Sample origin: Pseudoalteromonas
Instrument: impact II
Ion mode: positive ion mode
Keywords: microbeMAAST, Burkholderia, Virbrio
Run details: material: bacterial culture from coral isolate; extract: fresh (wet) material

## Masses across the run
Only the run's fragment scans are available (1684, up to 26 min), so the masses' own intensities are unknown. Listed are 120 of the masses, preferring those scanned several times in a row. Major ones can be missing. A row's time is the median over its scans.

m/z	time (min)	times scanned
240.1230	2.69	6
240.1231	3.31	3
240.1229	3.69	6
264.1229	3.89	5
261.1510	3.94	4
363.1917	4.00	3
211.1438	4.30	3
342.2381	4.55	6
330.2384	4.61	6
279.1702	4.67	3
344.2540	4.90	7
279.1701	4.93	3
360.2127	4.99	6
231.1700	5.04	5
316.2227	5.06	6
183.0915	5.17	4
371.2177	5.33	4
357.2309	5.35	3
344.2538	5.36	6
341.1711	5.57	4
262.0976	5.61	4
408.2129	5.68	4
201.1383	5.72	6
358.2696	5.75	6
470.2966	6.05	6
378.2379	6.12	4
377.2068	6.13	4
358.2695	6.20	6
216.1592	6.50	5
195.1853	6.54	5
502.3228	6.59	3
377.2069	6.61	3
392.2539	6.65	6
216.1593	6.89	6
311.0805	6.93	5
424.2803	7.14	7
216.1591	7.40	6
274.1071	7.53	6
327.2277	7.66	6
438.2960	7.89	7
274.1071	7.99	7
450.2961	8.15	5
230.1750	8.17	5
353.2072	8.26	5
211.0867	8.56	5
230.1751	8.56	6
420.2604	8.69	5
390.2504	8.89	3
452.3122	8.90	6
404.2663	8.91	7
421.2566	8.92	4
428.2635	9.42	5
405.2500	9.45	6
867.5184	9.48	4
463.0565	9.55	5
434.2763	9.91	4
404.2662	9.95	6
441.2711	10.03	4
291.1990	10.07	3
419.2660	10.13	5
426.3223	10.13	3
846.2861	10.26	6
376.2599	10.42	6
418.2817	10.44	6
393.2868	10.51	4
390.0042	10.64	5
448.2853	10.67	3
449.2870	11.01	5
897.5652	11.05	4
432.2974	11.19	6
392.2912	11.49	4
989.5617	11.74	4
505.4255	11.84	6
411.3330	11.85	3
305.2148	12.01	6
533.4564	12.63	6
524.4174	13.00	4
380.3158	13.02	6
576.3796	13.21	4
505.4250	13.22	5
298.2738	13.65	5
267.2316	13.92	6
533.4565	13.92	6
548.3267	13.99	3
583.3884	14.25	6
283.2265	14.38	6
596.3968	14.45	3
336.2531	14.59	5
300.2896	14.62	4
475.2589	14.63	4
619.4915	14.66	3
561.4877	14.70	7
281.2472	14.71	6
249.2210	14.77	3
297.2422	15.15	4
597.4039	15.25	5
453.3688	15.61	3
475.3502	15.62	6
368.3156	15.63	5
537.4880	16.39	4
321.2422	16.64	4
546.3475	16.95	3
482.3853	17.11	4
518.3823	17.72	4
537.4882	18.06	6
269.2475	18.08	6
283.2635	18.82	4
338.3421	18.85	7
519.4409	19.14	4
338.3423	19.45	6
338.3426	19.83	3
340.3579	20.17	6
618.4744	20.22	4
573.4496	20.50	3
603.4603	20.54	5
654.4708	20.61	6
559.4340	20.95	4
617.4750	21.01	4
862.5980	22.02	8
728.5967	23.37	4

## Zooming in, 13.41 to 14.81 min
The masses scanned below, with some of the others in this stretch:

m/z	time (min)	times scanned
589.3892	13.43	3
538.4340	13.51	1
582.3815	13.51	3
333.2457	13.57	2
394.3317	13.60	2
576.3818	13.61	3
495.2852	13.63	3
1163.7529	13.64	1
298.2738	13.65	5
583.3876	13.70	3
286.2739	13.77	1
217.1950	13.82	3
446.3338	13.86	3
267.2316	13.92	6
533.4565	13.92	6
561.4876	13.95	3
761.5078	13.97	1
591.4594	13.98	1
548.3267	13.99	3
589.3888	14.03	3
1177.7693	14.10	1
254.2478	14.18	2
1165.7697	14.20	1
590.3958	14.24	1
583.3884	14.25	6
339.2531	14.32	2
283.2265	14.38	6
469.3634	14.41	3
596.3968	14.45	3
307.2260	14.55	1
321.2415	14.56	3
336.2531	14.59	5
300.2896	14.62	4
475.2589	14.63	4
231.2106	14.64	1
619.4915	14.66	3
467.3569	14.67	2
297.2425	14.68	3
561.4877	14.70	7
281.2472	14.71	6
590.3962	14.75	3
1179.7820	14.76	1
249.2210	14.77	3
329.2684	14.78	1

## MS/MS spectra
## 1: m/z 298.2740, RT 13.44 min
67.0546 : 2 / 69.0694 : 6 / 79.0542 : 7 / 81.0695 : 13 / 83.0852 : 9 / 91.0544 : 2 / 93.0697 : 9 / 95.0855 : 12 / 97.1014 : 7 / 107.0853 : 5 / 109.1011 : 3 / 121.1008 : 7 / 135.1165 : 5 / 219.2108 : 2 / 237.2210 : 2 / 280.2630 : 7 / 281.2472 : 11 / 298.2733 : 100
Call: The ion is C18H36NO2+.
Annotated peaks: 67.0546 = C5H7+; 69.0694 = C5H9+; 79.0542 = C6H7+; 81.0695 = C6H9+; 83.0852 = C6H11+; 91.0544 = C7H7+; 93.0697 = C7H9+; 95.0855 = C7H11+; 97.1014 = C7H13+; 107.0853 = C8H11+; 109.1011 = C8H13+ loss of C10H23NO2; 121.1008 = C9H13+; 135.1165 = C10H15+; 219.2108 = C16H27+; 237.2210 = C16H29O+ loss of C2H7NO; 280.2630 = C18H34NO+ loss of H2O; 281.2472 = C18H33O2+ loss of NH3; 298.2733 = C18H36NO2+ (precursor)

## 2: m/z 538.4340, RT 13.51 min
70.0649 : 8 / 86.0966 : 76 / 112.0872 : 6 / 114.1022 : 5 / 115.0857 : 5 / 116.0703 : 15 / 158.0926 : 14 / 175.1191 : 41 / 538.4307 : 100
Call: By mass alone: 116.0703 C5H10NO2+, 114.1022 C5H12N3+, 86.0966 C5H12N+, 70.0649 C4H8N+.

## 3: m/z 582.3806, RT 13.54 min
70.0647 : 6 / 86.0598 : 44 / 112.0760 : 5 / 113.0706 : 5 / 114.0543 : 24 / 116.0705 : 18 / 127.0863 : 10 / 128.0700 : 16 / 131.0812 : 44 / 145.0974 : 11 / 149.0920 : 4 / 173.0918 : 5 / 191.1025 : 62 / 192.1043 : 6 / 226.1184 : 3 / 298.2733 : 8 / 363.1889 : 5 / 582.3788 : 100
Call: By mass alone: 173.0918 C7H13N2O3+, 149.0920 C5H13N2O3+, 145.0974 C6H13N2O2+, 131.0812 C5H11N2O2+, 127.0863 C6H11N2O+, 116.0705 C5H10NO2+, 114.0543 C5H8NO2+, 113.0706 C5H9N2O+, 112.0760 C6H10NO+, 86.0598 C4H8NO+, 70.0647 C4H8N+.

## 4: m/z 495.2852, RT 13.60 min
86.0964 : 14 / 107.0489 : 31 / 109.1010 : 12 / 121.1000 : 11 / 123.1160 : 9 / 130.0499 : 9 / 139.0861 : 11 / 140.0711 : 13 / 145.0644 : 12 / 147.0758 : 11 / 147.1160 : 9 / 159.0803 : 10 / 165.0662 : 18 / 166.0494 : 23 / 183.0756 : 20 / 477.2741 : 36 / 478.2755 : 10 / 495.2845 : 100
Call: C29H39N2O5+; most likely C29H38N2O5 as [M+H]+. No structure assigned.
Annotated peaks: 86.0964 = C5H12N+; 107.0489 = C7H7O+; 109.1010 = C8H13+; 123.1160 = C9H15+; 130.0499 = C5H8NO3+; 139.0861 = C7H11N2O+; 140.0711 = C7H10NO2+; 145.0644 = C10H9O+; 147.0758 = C5H11N2O3+; 147.1160 = C11H15+; 159.0803 = C11H11O+; 165.0662 = C8H9N2O2+; 166.0494 = C8H8NO3+; 183.0756 = C8H11N2O3+; 477.2741 = C29H37N2O4+ loss of H2O; 495.2845 = C29H39N2O5+ (precursor)
Possible structures for C29H38N2O5 [M+H]+ (probability): 0.13 Ikarugamycin epoxide, CCC1C(C)CC2C3CC4C=CC(O)=C5C(=O)NC(CCCNC(=O)C=CCC4C3C3OC3C12)C5=O; 0.13 Xanthobaccin C, CCC1CC2CC3C4CC=CC(=O)NCCCC5NC(=O)C(=C5O)C(=O)C=CC4CC(=O)C3C2C1C; 0.74 not listed

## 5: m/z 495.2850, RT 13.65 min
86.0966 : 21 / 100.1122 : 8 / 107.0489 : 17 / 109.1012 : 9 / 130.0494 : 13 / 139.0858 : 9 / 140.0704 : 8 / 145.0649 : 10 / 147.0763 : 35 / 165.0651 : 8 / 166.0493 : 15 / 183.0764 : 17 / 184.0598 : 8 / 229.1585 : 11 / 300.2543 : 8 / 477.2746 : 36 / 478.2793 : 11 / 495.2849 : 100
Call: C29H39N2O5+; most likely C29H38N2O5 as [M+H]+. No structure assigned.
Annotated peaks: 86.0966 = C5H12N+; 100.1122 = C6H14N+; 107.0489 = C7H7O+; 109.1012 = C8H13+; 130.0494 = C5H8NO3+; 139.0858 = C7H11N2O+; 140.0704 = C7H10NO2+; 145.0649 = C10H9O+; 147.0763 = C5H11N2O3+; 165.0651 = C8H9N2O2+; 166.0493 = C8H8NO3+; 183.0764 = C8H11N2O3+; 184.0598 = C8H10NO4+; 229.1585 = C16H21O+; 477.2746 = C29H37N2O4+ loss of H2O; 495.2849 = C29H39N2O5+ (precursor)
Possible structures for C29H38N2O5 [M+H]+ (probability): 0.07 Ikarugamycin epoxide, CCC1C(C)CC2C3CC4C=CC(O)=C5C(=O)NC(CCCNC(=O)C=CCC4C3C3OC3C12)C5=O; 0.04 10-epi-xanthobaccin C, CCC1CC2CC3C4CC=CC(=O)NCCCC5NC(=O)C(=C(O)C=CC4CC(=O)C3C2C1C)C5=O; 0.89 not listed

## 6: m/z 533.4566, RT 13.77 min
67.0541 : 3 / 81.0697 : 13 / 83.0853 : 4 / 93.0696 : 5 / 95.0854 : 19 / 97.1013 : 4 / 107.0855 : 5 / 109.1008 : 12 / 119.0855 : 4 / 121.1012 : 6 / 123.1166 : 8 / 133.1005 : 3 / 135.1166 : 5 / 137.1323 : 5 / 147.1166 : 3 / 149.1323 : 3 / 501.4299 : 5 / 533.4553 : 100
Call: Ion formula probably C34H61O4+.
Annotated peaks: 67.0541 = C5H7+; 81.0697 = C6H9+; 83.0853 = C6H11+; 93.0696 = C7H9+; 95.0854 = C7H11+; 97.1013 = C7H13+; 107.0855 = C8H11+; 109.1008 = C8H13+; 119.0855 = C9H11+; 121.1012 = C9H13+; 123.1166 = C9H15+; 133.1005 = C10H13+; 135.1166 = C10H15+; 137.1323 = C10H17+; 147.1166 = C11H15+; 149.1323 = C11H17+; 501.4299 = C33H57O3+ loss of CH4O; 533.4553 = C34H61O4+ (precursor)

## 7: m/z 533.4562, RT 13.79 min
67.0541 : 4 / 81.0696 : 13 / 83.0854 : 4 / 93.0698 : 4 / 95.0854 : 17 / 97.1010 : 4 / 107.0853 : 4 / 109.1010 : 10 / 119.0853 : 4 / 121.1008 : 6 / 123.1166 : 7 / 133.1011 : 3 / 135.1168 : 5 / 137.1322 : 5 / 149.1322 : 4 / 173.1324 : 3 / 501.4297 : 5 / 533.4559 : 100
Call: Ion formula probably C34H61O4+.
Annotated peaks: 67.0541 = C5H7+; 81.0696 = C6H9+; 83.0854 = C6H11+; 93.0698 = C7H9+; 95.0854 = C7H11+; 97.1010 = C7H13+; 107.0853 = C8H11+; 109.1010 = C8H13+; 119.0853 = C9H11+; 121.1008 = C9H13+; 123.1166 = C9H15+; 133.1011 = C10H13+; 135.1168 = C10H15+; 137.1322 = C10H17+; 149.1322 = C11H17+; 173.1324 = C13H17+; 501.4297 = C33H57O3+ loss of CH4O; 533.4559 = C34H61O4+ (precursor)

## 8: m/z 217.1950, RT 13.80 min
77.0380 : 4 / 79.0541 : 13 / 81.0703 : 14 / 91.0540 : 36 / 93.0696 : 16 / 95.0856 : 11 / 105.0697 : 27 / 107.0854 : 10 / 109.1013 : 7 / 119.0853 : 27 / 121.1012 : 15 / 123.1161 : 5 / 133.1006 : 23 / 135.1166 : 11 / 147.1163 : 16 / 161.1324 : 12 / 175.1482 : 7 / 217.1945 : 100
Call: The ion is C16H25+. Possibly formed in the source.
Annotated peaks: 77.0380 = C6H5+ loss of C10H20; 79.0541 = C6H7+ loss of C10H18; 81.0703 = C6H9+ loss of C10H16; 91.0540 = C7H7+ loss of C9H18; 93.0696 = C7H9+ loss of C9H16; 95.0856 = C7H11+ loss of C9H14; 105.0697 = C8H9+ loss of C8H16; 107.0854 = C8H11+ loss of C8H14; 109.1013 = C8H13+ loss of C8H12; 119.0853 = C9H11+ loss of C7H14; 121.1012 = C9H13+ loss of C7H12; 123.1161 = C9H15+ loss of C7H10; 133.1006 = C10H13+ loss of C6H12; 135.1166 = C10H15+ loss of C6H10; 147.1163 = C11H15+ loss of C5H10; 161.1324 = C12H17+ loss of C4H8; 175.1482 = C13H19+ loss of C3H6; 217.1945 = C16H25+ (precursor)

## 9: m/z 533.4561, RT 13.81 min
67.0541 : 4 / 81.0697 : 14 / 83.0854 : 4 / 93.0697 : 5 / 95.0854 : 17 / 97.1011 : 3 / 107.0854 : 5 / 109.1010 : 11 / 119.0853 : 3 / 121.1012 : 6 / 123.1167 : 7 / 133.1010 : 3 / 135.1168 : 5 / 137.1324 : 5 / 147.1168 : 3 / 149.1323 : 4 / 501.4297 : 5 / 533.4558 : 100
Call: Ion formula probably C34H61O4+.
Annotated peaks: 67.0541 = C5H7+; 81.0697 = C6H9+; 83.0854 = C6H11+; 93.0697 = C7H9+; 95.0854 = C7H11+; 97.1011 = C7H13+; 107.0854 = C8H11+; 109.1010 = C8H13+; 119.0853 = C9H11+; 121.1012 = C9H13+; 123.1167 = C9H15+; 133.1010 = C10H13+; 135.1168 = C10H15+; 137.1324 = C10H17+; 147.1168 = C11H15+; 149.1323 = C11H17+; 501.4297 = C33H57O3+ loss of CH4O; 533.4558 = C34H61O4+ (precursor)

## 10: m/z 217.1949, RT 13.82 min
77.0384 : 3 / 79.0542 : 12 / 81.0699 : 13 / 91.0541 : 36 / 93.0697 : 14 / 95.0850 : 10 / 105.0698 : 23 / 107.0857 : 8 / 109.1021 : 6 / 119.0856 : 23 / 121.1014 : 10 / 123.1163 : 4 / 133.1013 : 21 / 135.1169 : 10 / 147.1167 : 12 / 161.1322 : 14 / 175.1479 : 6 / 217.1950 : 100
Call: The ion is C16H25+. Possibly formed in the source.
Annotated peaks: 77.0384 = C6H5+ loss of C10H20; 79.0542 = C6H7+ loss of C10H18; 81.0699 = C6H9+ loss of C10H16; 91.0541 = C7H7+ loss of C9H18; 93.0697 = C7H9+ loss of C9H16; 95.0850 = C7H11+ loss of C9H14; 105.0698 = C8H9+ loss of C8H16; 107.0857 = C8H11+ loss of C8H14; 109.1021 = C8H13+ loss of C8H12; 119.0856 = C9H11+ loss of C7H14; 121.1014 = C9H13+ loss of C7H12; 123.1163 = C9H15+ loss of C7H10; 133.1013 = C10H13+ loss of C6H12; 135.1169 = C10H15+ loss of C6H10; 147.1167 = C11H15+ loss of C5H10; 161.1322 = C12H17+ loss of C4H8; 175.1479 = C13H19+ loss of C3H6; 217.1950 = C16H25+ (precursor)

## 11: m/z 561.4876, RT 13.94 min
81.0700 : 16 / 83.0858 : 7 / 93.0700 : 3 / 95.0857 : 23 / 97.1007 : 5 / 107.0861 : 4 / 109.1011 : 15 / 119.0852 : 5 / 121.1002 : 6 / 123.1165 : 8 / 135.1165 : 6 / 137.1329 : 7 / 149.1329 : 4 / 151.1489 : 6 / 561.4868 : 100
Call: The ion is C36H65O4+.
Annotated peaks: 81.0700 = C6H9+; 83.0858 = C6H11+; 93.0700 = C7H9+; 95.0857 = C7H11+; 97.1007 = C7H13+; 107.0861 = C8H11+; 109.1011 = C8H13+; 119.0852 = C9H11+; 121.1002 = C9H13+; 123.1165 = C9H15+; 135.1165 = C10H15+; 137.1329 = C10H17+; 149.1329 = C11H17+; 151.1489 = C11H19+; 561.4868 = C36H65O4+ (precursor)

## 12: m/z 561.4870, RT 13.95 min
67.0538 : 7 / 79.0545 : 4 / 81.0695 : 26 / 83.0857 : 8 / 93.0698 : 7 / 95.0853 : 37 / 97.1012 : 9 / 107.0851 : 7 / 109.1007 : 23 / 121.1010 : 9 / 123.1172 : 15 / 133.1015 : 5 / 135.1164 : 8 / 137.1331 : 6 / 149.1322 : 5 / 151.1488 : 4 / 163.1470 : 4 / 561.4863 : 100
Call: [2M+H]+ of FA 18:2, C18H32O2; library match, given at the level the spectrum supports.
Annotated peaks: 79.0545 = C6H7+; 81.0695 = C6H9+; 83.0857 = C6H11+; 93.0698 = C7H9+; 95.0853 = C7H11+; 97.1012 = C7H13+; 107.0851 = C8H11+; 109.1007 = C8H13+; 121.1010 = C9H13+; 123.1172 = C9H15+; 133.1015 = C10H13+; 135.1164 = C10H15+; 137.1331 = C10H17+; 149.1322 = C11H17+; 151.1488 = C11H19+; 561.4863 = C36H65O4+ (precursor)

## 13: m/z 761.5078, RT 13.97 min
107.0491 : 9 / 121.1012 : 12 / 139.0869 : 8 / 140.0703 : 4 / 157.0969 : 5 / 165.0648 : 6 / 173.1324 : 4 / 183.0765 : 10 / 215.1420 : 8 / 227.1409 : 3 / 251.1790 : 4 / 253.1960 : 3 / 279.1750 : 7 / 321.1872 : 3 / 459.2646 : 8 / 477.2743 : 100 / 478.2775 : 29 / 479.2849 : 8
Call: By mass alone: 139.0869 C7H11N2O+, 121.1012 C9H13+, 107.0491 C7H7O+.

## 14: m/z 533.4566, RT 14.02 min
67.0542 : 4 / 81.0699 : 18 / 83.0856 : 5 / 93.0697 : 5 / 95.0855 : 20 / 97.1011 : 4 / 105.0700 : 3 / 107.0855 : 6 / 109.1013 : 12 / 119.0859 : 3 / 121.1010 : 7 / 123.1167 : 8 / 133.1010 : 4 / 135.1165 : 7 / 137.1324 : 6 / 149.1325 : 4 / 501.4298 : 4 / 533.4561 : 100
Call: Ion formula probably C34H61O4+.
Annotated peaks: 67.0542 = C5H7+; 81.0699 = C6H9+; 83.0856 = C6H11+; 93.0697 = C7H9+; 95.0855 = C7H11+; 97.1011 = C7H13+; 105.0700 = C8H9+; 107.0855 = C8H11+; 109.1013 = C8H13+; 119.0859 = C9H11+; 121.1010 = C9H13+; 123.1167 = C9H15+; 133.1010 = C10H13+; 135.1165 = C10H15+; 137.1324 = C10H17+; 149.1325 = C11H17+; 501.4298 = C33H57O3+ loss of CH4O; 533.4561 = C34H61O4+ (precursor)

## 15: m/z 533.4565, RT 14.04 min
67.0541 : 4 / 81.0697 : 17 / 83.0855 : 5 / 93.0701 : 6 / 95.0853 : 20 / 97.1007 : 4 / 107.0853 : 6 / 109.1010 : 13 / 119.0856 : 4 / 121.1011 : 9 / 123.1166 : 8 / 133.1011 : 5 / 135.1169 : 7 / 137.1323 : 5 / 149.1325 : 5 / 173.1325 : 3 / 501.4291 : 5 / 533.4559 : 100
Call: Ion formula probably C34H61O4+.
Annotated peaks: 67.0541 = C5H7+; 81.0697 = C6H9+; 83.0855 = C6H11+; 93.0701 = C7H9+; 95.0853 = C7H11+; 97.1007 = C7H13+; 107.0853 = C8H11+; 109.1010 = C8H13+; 119.0856 = C9H11+; 121.1011 = C9H13+; 123.1166 = C9H15+; 133.1011 = C10H13+; 135.1169 = C10H15+; 137.1323 = C10H17+; 149.1325 = C11H17+; 173.1325 = C13H17+; 501.4291 = C33H57O3+ loss of CH4O; 533.4559 = C34H61O4+ (precursor)

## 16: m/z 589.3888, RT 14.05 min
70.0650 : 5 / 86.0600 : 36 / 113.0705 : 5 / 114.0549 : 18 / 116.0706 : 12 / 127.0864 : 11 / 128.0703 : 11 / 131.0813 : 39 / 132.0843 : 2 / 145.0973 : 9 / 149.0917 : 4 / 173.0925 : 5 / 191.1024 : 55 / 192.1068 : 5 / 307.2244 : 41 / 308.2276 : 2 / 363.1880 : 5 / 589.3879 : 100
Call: By mass alone: 149.0917 C5H13N2O3+, 145.0973 C6H13N2O2+, 131.0813 C5H11N2O2+, 128.0703 C6H10NO2+, 127.0864 C6H11N2O+, 116.0706 C5H10NO2+, 114.0549 C5H8NO2+, 113.0705 C5H9N2O+, 86.0600 C4H8NO+, 70.0650 C4H8N+.

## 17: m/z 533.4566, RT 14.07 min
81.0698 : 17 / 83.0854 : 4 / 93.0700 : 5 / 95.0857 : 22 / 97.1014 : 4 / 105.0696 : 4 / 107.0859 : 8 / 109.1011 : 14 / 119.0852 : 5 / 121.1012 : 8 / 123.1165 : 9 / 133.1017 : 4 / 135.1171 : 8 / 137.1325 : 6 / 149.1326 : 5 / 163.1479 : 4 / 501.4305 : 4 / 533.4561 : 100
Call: Ion formula probably C34H61O4+.
Annotated peaks: 81.0698 = C6H9+; 83.0854 = C6H11+; 93.0700 = C7H9+; 95.0857 = C7H11+; 97.1014 = C7H13+; 105.0696 = C8H9+; 107.0859 = C8H11+; 109.1011 = C8H13+; 119.0852 = C9H11+; 121.1012 = C9H13+; 123.1165 = C9H15+; 133.1017 = C10H13+; 135.1171 = C10H15+; 137.1325 = C10H17+; 149.1326 = C11H17+; 163.1479 = C12H19+; 501.4305 = C33H57O3+ loss of CH4O; 533.4561 = C34H61O4+ (precursor)

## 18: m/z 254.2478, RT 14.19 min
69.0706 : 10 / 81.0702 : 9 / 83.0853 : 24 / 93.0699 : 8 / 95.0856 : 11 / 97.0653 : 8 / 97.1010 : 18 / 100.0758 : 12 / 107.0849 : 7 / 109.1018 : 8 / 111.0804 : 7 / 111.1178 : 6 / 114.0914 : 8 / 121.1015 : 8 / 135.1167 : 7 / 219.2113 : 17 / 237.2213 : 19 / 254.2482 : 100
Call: C16H32NO+; most likely C16H31NO as [M+H]+. No structure assigned. Likely class: Fatty Acyls.
Annotated peaks: 69.0706 = C5H9+ loss of C11H23NO; 81.0702 = C6H9+ loss of C10H23NO; 83.0853 = C6H11+ loss of C10H21NO; 93.0699 = C7H9+; 95.0856 = C7H11+ loss of C9H21NO; 97.0653 = C6H9O+ loss of C10H23N; 97.1010 = C7H13+ loss of C9H19NO; 100.0758 = C5H10NO+ loss of C11H22; 107.0849 = C8H11+; 109.1018 = C8H13+ loss of C8H19NO; 111.0804 = C7H11O+ loss of C9H21N; 114.0914 = C6H12NO+ loss of C10H20; 121.1015 = C9H13+; 135.1167 = C10H15+; 219.2113 = C16H27+ loss of H2O + NH3; 237.2213 = C16H29O+ loss of NH3; 254.2482 = C16H32NO+ (precursor)

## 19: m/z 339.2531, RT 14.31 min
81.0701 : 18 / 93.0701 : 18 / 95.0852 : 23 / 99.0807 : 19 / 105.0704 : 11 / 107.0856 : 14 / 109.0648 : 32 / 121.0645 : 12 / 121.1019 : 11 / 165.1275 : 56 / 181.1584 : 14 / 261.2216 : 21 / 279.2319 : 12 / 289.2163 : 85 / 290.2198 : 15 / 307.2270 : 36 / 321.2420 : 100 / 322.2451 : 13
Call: The ion is C20H35O4+.
Annotated peaks: 81.0701 = C6H9+; 93.0701 = C7H9+; 95.0852 = C7H11+; 99.0807 = C6H11O+; 105.0704 = C8H9+; 107.0856 = C8H11+; 109.0648 = C7H9O+; 121.0645 = C8H9O+; 121.1019 = C9H13+; 165.1275 = C11H17O+ loss of C9H18O3; 181.1584 = C12H21O+ loss of C8H14O3; 261.2216 = C18H29O+ loss of C2H6O3; 279.2319 = C18H31O2+ loss of C2H4O2; 289.2163 = C19H29O2+; 307.2270 = C19H31O3+ loss of CH4O; 321.2420 = C20H33O3+ loss of H2O

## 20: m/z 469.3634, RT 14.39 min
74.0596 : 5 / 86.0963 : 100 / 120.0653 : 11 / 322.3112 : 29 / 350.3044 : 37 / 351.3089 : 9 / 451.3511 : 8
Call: C26H49N2O5+; most likely C26H48N2O5 as [M+H]+. No structure assigned.
Annotated peaks: 74.0596 = C3H8NO+; 86.0963 = C5H12N+; 120.0653 = C4H10NO3+; 322.3112 = C21H40NO+ loss of C5H9NO4; 350.3044 = C22H40NO2+ loss of C4H9NO3; 451.3511 = C26H47N2O4+ loss of H2O
Possible structures for C26H48N2O5 [M+H]+ (probability): 0.10 CCCCCCC=CCCCCCCCC(=O)NC(C(=O)NC(C(=O)O)C(C)O)C(C)CC (in silico); 0.03 CCCCCCC=CCCCCCCCC(=O)NC(CC(C)C)C(=O)NC(C(=O)O)C(C)O (in silico); 0.87 not listed

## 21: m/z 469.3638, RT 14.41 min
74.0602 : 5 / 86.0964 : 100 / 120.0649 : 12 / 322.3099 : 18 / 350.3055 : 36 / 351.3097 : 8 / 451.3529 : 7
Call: C26H49N2O5+; most likely C26H48N2O5 as [M+H]+. No structure assigned. Likely class: Carboxylic acids and derivatives.
Annotated peaks: 74.0602 = C3H8NO+; 86.0964 = C5H12N+; 120.0649 = C4H10NO3+; 322.3099 = C21H40NO+ loss of C5H9NO4; 350.3055 = C22H40NO2+ loss of C4H9NO3; 451.3529 = C26H47N2O4+ loss of H2O
Possible structures for C26H48N2O5 [M+H]+ (probability): 0.10 CCCCCCC=CCCCCCCCC(=O)NC(C(=O)NC(C(=O)O)C(C)O)C(C)CC (in silico); 0.03 CCCCCCC=CCCCCCCCC(=O)NC(CC(C)C)C(=O)NC(C(=O)O)C(C)O (in silico); 0.87 not listed

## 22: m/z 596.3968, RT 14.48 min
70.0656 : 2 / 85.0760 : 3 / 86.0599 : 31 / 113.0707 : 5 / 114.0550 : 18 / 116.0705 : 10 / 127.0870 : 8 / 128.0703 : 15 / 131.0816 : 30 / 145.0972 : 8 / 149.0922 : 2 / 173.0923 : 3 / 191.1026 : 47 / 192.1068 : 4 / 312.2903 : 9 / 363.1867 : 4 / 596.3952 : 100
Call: By mass alone: 173.0923 C7H13N2O3+, 149.0922 C5H13N2O3+, 145.0972 C6H13N2O2+, 131.0816 C5H11N2O2+, 128.0703 C6H10NO2+, 127.0870 C6H11N2O+, 116.0705 C5H10NO2+, 114.0550 C5H8NO2+, 113.0707 C5H9N2O+, 86.0599 C4H8NO+, 85.0760 C4H9N2+, 70.0656 C4H8N+.

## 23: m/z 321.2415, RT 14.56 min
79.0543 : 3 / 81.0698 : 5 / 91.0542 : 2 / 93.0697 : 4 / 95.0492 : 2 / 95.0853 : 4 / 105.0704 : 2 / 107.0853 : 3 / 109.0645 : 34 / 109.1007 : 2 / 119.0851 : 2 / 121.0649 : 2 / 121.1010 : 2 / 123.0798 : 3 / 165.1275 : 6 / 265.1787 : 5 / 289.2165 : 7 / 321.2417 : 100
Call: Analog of FA 18:3 methyl ester; mass difference +27.9949, +CO. That gives C20H32O3 ([M+H]+). The scaffold is a hypothesis.
Annotated peaks: 79.0543 = C6H7+; 81.0698 = C6H9+; 91.0542 = C7H7+; 93.0697 = C7H9+; 95.0492 = C6H7O+; 95.0853 = C7H11+; 105.0704 = C8H9+; 107.0853 = C8H11+; 109.0645 = C7H9O+; 109.1007 = C8H13+; 119.0851 = C9H11+; 121.0649 = C8H9O+; 121.1010 = C9H13+; 123.0798 = C8H11O+ loss of C12H22O2; 165.1275 = C11H17O+ loss of C9H16O2; 289.2165 = C19H29O2+ loss of CH4O; 321.2417 = C20H33O3+ (precursor)

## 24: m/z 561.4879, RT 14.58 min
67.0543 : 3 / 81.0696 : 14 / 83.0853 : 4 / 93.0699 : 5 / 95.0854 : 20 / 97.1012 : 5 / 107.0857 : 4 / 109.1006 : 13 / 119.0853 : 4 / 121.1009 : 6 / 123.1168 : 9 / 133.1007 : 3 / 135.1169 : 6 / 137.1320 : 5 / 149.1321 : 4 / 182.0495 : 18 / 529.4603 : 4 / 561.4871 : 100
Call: The ion is C36H65O4+.
Annotated peaks: 67.0543 = C5H7+; 81.0696 = C6H9+; 83.0853 = C6H11+; 93.0699 = C7H9+; 95.0854 = C7H11+; 97.1012 = C7H13+; 107.0857 = C8H11+; 109.1006 = C8H13+; 119.0853 = C9H11+; 121.1009 = C9H13+; 123.1168 = C9H15+; 133.1007 = C10H13+; 135.1169 = C10H15+; 137.1320 = C10H17+; 149.1321 = C11H17+; 529.4603 = C35H61O3+ loss of CH4O; 561.4871 = C36H65O4+ (precursor)
Possible structures for C36H66O5 [M+H-H2O]+ (probability): 0.04 CCCCCCC(O)CC=CCCCCCCCC(=O)OC(=O)CCCCCCCC=CCC(O)CCCCCC; 0.04 CCCCCC=CCC(CCCCCCCCC(=O)O)OC(CC=CCCCCC)CCCCCCCCC(=O)O; 0.04 CCCCCCC(CC=CCCCCCCCC(=O)O)OC(CC=CCCCCCCCC(=O)O)CCCCCC; 0.03 CCCCCCC(O)CC=CCCCCCCCC(=O)OC(CC=CCCCCCCCC(=O)O)CCCCCC; 0.85 not listed

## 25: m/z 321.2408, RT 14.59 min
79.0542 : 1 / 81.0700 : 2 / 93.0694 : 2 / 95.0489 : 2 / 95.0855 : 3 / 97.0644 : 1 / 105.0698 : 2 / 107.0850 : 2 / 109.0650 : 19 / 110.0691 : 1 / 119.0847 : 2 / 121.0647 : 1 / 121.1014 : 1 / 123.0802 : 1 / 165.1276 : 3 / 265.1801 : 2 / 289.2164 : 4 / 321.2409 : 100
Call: The ion is C20H33O3+.
Annotated peaks: 79.0542 = C6H7+; 81.0700 = C6H9+; 93.0694 = C7H9+; 95.0489 = C6H7O+; 95.0855 = C7H11+; 97.0644 = C6H9O+; 105.0698 = C8H9+; 107.0850 = C8H11+; 109.0650 = C7H9O+; 119.0847 = C9H11+; 121.0647 = C8H9O+; 121.1014 = C9H13+; 123.0802 = C8H11O+ loss of C12H22O2; 165.1276 = C11H17O+ loss of C9H16O2; 265.1801 = C16H25O3+ loss of C4H8; 289.2164 = C19H29O2+ loss of CH4O; 321.2409 = C20H33O3+ (precursor)

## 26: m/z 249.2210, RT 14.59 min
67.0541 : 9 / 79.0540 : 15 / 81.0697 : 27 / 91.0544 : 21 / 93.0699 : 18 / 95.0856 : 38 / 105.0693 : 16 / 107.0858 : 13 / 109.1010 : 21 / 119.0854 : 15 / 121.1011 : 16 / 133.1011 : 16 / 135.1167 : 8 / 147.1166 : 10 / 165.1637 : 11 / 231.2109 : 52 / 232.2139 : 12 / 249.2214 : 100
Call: The ion is C17H29O+.
Annotated peaks: 67.0541 = C5H7+ loss of C12H22O; 79.0540 = C6H7+ loss of C11H22O; 81.0697 = C6H9+ loss of C11H20O; 91.0544 = C7H7+ loss of C10H22O; 93.0699 = C7H9+ loss of C10H20O; 95.0856 = C7H11+ loss of C10H18O; 105.0693 = C8H9+ loss of C9H20O; 107.0858 = C8H11+ loss of C9H18O; 109.1010 = C8H13+ loss of C9H16O; 119.0854 = C9H11+ loss of C8H18O; 121.1011 = C9H13+ loss of C8H16O; 133.1011 = C10H13+ loss of C7H16O; 135.1167 = C10H15+ loss of C7H14O; 147.1166 = C11H15+ loss of C6H14O; 165.1637 = C12H21+ loss of C5H8O; 231.2109 = C17H27+ loss of H2O; 249.2214 = C17H29O+ (precursor)

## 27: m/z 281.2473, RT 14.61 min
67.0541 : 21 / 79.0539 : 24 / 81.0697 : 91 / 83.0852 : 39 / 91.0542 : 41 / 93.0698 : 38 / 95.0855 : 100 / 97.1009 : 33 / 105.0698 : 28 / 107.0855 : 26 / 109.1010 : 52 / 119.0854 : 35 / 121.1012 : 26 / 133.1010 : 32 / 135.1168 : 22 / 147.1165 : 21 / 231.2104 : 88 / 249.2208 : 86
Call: The ion is C18H33O2+.
Annotated peaks: 67.0541 = C5H7+; 79.0539 = C6H7+; 81.0697 = C6H9+; 83.0852 = C6H11+ loss of C12H22O2; 91.0542 = C7H7+; 93.0698 = C7H9+ loss of C11H24O2; 95.0855 = C7H11+ loss of C11H22O2; 97.1009 = C7H13+ loss of C11H20O2; 105.0698 = C8H9+; 107.0855 = C8H11+ loss of C10H22O2; 109.1010 = C8H13+ loss of C10H20O2; 119.0854 = C9H11+; 121.1012 = C9H13+ loss of C9H20O2; 133.1010 = C10H13+; 135.1168 = C10H15+ loss of C8H18O2; 147.1165 = C11H15+; 231.2104 = C17H27+; 249.2208 = C17H29O+ loss of CH4O

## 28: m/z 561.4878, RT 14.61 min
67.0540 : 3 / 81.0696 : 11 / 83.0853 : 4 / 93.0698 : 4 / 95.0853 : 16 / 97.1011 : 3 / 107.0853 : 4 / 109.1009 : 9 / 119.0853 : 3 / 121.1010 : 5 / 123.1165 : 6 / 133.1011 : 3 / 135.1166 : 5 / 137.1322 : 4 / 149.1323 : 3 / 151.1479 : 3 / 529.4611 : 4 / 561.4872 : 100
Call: The ion is C36H65O4+.
Annotated peaks: 67.0540 = C5H7+; 81.0696 = C6H9+; 83.0853 = C6H11+; 93.0698 = C7H9+; 95.0853 = C7H11+; 97.1011 = C7H13+; 107.0853 = C8H11+; 109.1009 = C8H13+; 119.0853 = C9H11+; 121.1010 = C9H13+; 123.1165 = C9H15+; 133.1011 = C10H13+; 135.1166 = C10H15+; 137.1322 = C10H17+; 149.1323 = C11H17+; 151.1479 = C11H19+; 529.4611 = C35H61O3+ loss of CH4O; 561.4872 = C36H65O4+ (precursor)

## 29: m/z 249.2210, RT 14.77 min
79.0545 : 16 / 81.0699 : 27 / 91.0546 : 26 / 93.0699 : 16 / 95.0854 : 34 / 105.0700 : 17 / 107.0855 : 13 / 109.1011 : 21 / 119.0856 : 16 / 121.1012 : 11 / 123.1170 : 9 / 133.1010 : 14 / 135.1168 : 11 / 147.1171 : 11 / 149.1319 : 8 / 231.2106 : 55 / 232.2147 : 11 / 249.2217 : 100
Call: The ion is C17H29O+.
Annotated peaks: 79.0545 = C6H7+ loss of C11H22O; 81.0699 = C6H9+ loss of C11H20O; 91.0546 = C7H7+ loss of C10H22O; 93.0699 = C7H9+ loss of C10H20O; 95.0854 = C7H11+ loss of C10H18O; 105.0700 = C8H9+ loss of C9H20O; 107.0855 = C8H11+ loss of C9H18O; 109.1011 = C8H13+ loss of C9H16O; 119.0856 = C9H11+ loss of C8H18O; 121.1012 = C9H13+ loss of C8H16O; 123.1170 = C9H15+ loss of C8H14O; 133.1010 = C10H13+ loss of C7H16O; 135.1168 = C10H15+ loss of C7H14O; 147.1171 = C11H15+ loss of C6H14O; 149.1319 = C11H17+ loss of C6H12O; 231.2106 = C17H27+ loss of H2O; 249.2217 = C17H29O+ (precursor)

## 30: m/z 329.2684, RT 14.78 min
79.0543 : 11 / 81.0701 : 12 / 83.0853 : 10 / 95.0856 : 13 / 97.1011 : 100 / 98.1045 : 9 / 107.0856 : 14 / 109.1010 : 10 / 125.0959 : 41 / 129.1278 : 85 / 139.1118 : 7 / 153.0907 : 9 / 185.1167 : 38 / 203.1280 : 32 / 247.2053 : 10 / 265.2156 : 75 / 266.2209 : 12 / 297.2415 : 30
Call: C19H37O4+; most likely C19H36O4 as [M+H]+. No structure assigned.
Annotated peaks: 79.0543 = C6H7+; 81.0701 = C6H9+; 83.0853 = C6H11+; 95.0856 = C7H11+; 97.1011 = C7H13+; 107.0856 = C8H11+; 109.1010 = C8H13+; 125.0959 = C8H13O+; 129.1278 = C8H17O+; 139.1118 = C9H15O+ loss of C10H22O3; 153.0907 = C9H13O2+; 185.1167 = C10H17O3+ loss of C9H20O; 203.1280 = C10H19O4+ loss of C9H18; 247.2053 = C17H27O+; 265.2156 = C17H29O2+; 297.2415 = C18H33O3+ loss of CH4O
Possible structures for C19H36O4 [M+H]+ (probability): 0.15 CCCCCCC(CC(=O)CCCCCCCC(=O)OC)OC (in silico); 0.85 not listed

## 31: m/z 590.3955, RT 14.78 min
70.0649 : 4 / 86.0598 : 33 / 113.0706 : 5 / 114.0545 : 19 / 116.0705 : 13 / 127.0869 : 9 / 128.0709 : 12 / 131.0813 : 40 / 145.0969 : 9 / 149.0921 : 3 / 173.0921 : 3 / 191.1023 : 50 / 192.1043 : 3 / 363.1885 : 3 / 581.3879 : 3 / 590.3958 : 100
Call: By mass alone: 173.0921 C7H13N2O3+, 149.0921 C5H13N2O3+, 145.0969 C6H13N2O2+, 131.0813 C5H11N2O2+, 128.0709 C6H10NO2+, 127.0869 C6H11N2O+, 116.0705 C5H10NO2+, 114.0545 C5H8NO2+, 113.0706 C5H9N2O+, 86.0598 C4H8NO+, 70.0649 C4H8N+. Formula candidates: C36H52N3O4+ 0.45.

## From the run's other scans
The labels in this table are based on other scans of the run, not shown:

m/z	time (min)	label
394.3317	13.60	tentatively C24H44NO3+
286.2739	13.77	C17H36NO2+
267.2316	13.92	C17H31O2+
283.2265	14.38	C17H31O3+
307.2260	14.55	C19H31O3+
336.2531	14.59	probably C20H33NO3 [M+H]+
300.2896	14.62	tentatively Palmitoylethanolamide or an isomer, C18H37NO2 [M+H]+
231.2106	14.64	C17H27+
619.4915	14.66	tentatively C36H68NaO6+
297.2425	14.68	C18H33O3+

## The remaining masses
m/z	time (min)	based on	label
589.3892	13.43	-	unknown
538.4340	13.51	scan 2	unknown
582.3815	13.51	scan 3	unknown
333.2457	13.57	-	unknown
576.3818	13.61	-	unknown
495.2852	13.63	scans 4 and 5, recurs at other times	probably C29H38N2O5 [M+H]+ (perhaps background, or a peak's tail)
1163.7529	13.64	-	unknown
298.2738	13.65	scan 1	C18H36NO2+
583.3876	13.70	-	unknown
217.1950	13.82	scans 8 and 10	C16H25+
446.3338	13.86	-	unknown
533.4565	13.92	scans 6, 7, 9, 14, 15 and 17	tentatively C34H61O4+
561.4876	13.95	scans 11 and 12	putatively FA 18:2, C18H32O2 [2M+H]+
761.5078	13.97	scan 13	unknown
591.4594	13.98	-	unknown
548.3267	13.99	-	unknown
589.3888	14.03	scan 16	unknown
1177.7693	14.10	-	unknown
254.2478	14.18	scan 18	probably C16H31NO [M+H]+
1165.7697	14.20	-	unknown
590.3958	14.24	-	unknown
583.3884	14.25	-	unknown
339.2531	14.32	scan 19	C20H35O4+
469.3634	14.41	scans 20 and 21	probably C26H48N2O5 [M+H]+
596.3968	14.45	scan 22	unknown
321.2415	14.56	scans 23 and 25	probably C20H32O3 [M+H]+
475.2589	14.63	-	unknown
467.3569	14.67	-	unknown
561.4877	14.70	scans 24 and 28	C36H65O4+
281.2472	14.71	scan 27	C18H33O2+
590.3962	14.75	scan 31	unknown
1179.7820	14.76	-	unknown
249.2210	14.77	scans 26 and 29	C17H29O+
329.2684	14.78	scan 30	probably C19H36O4 [M+H]+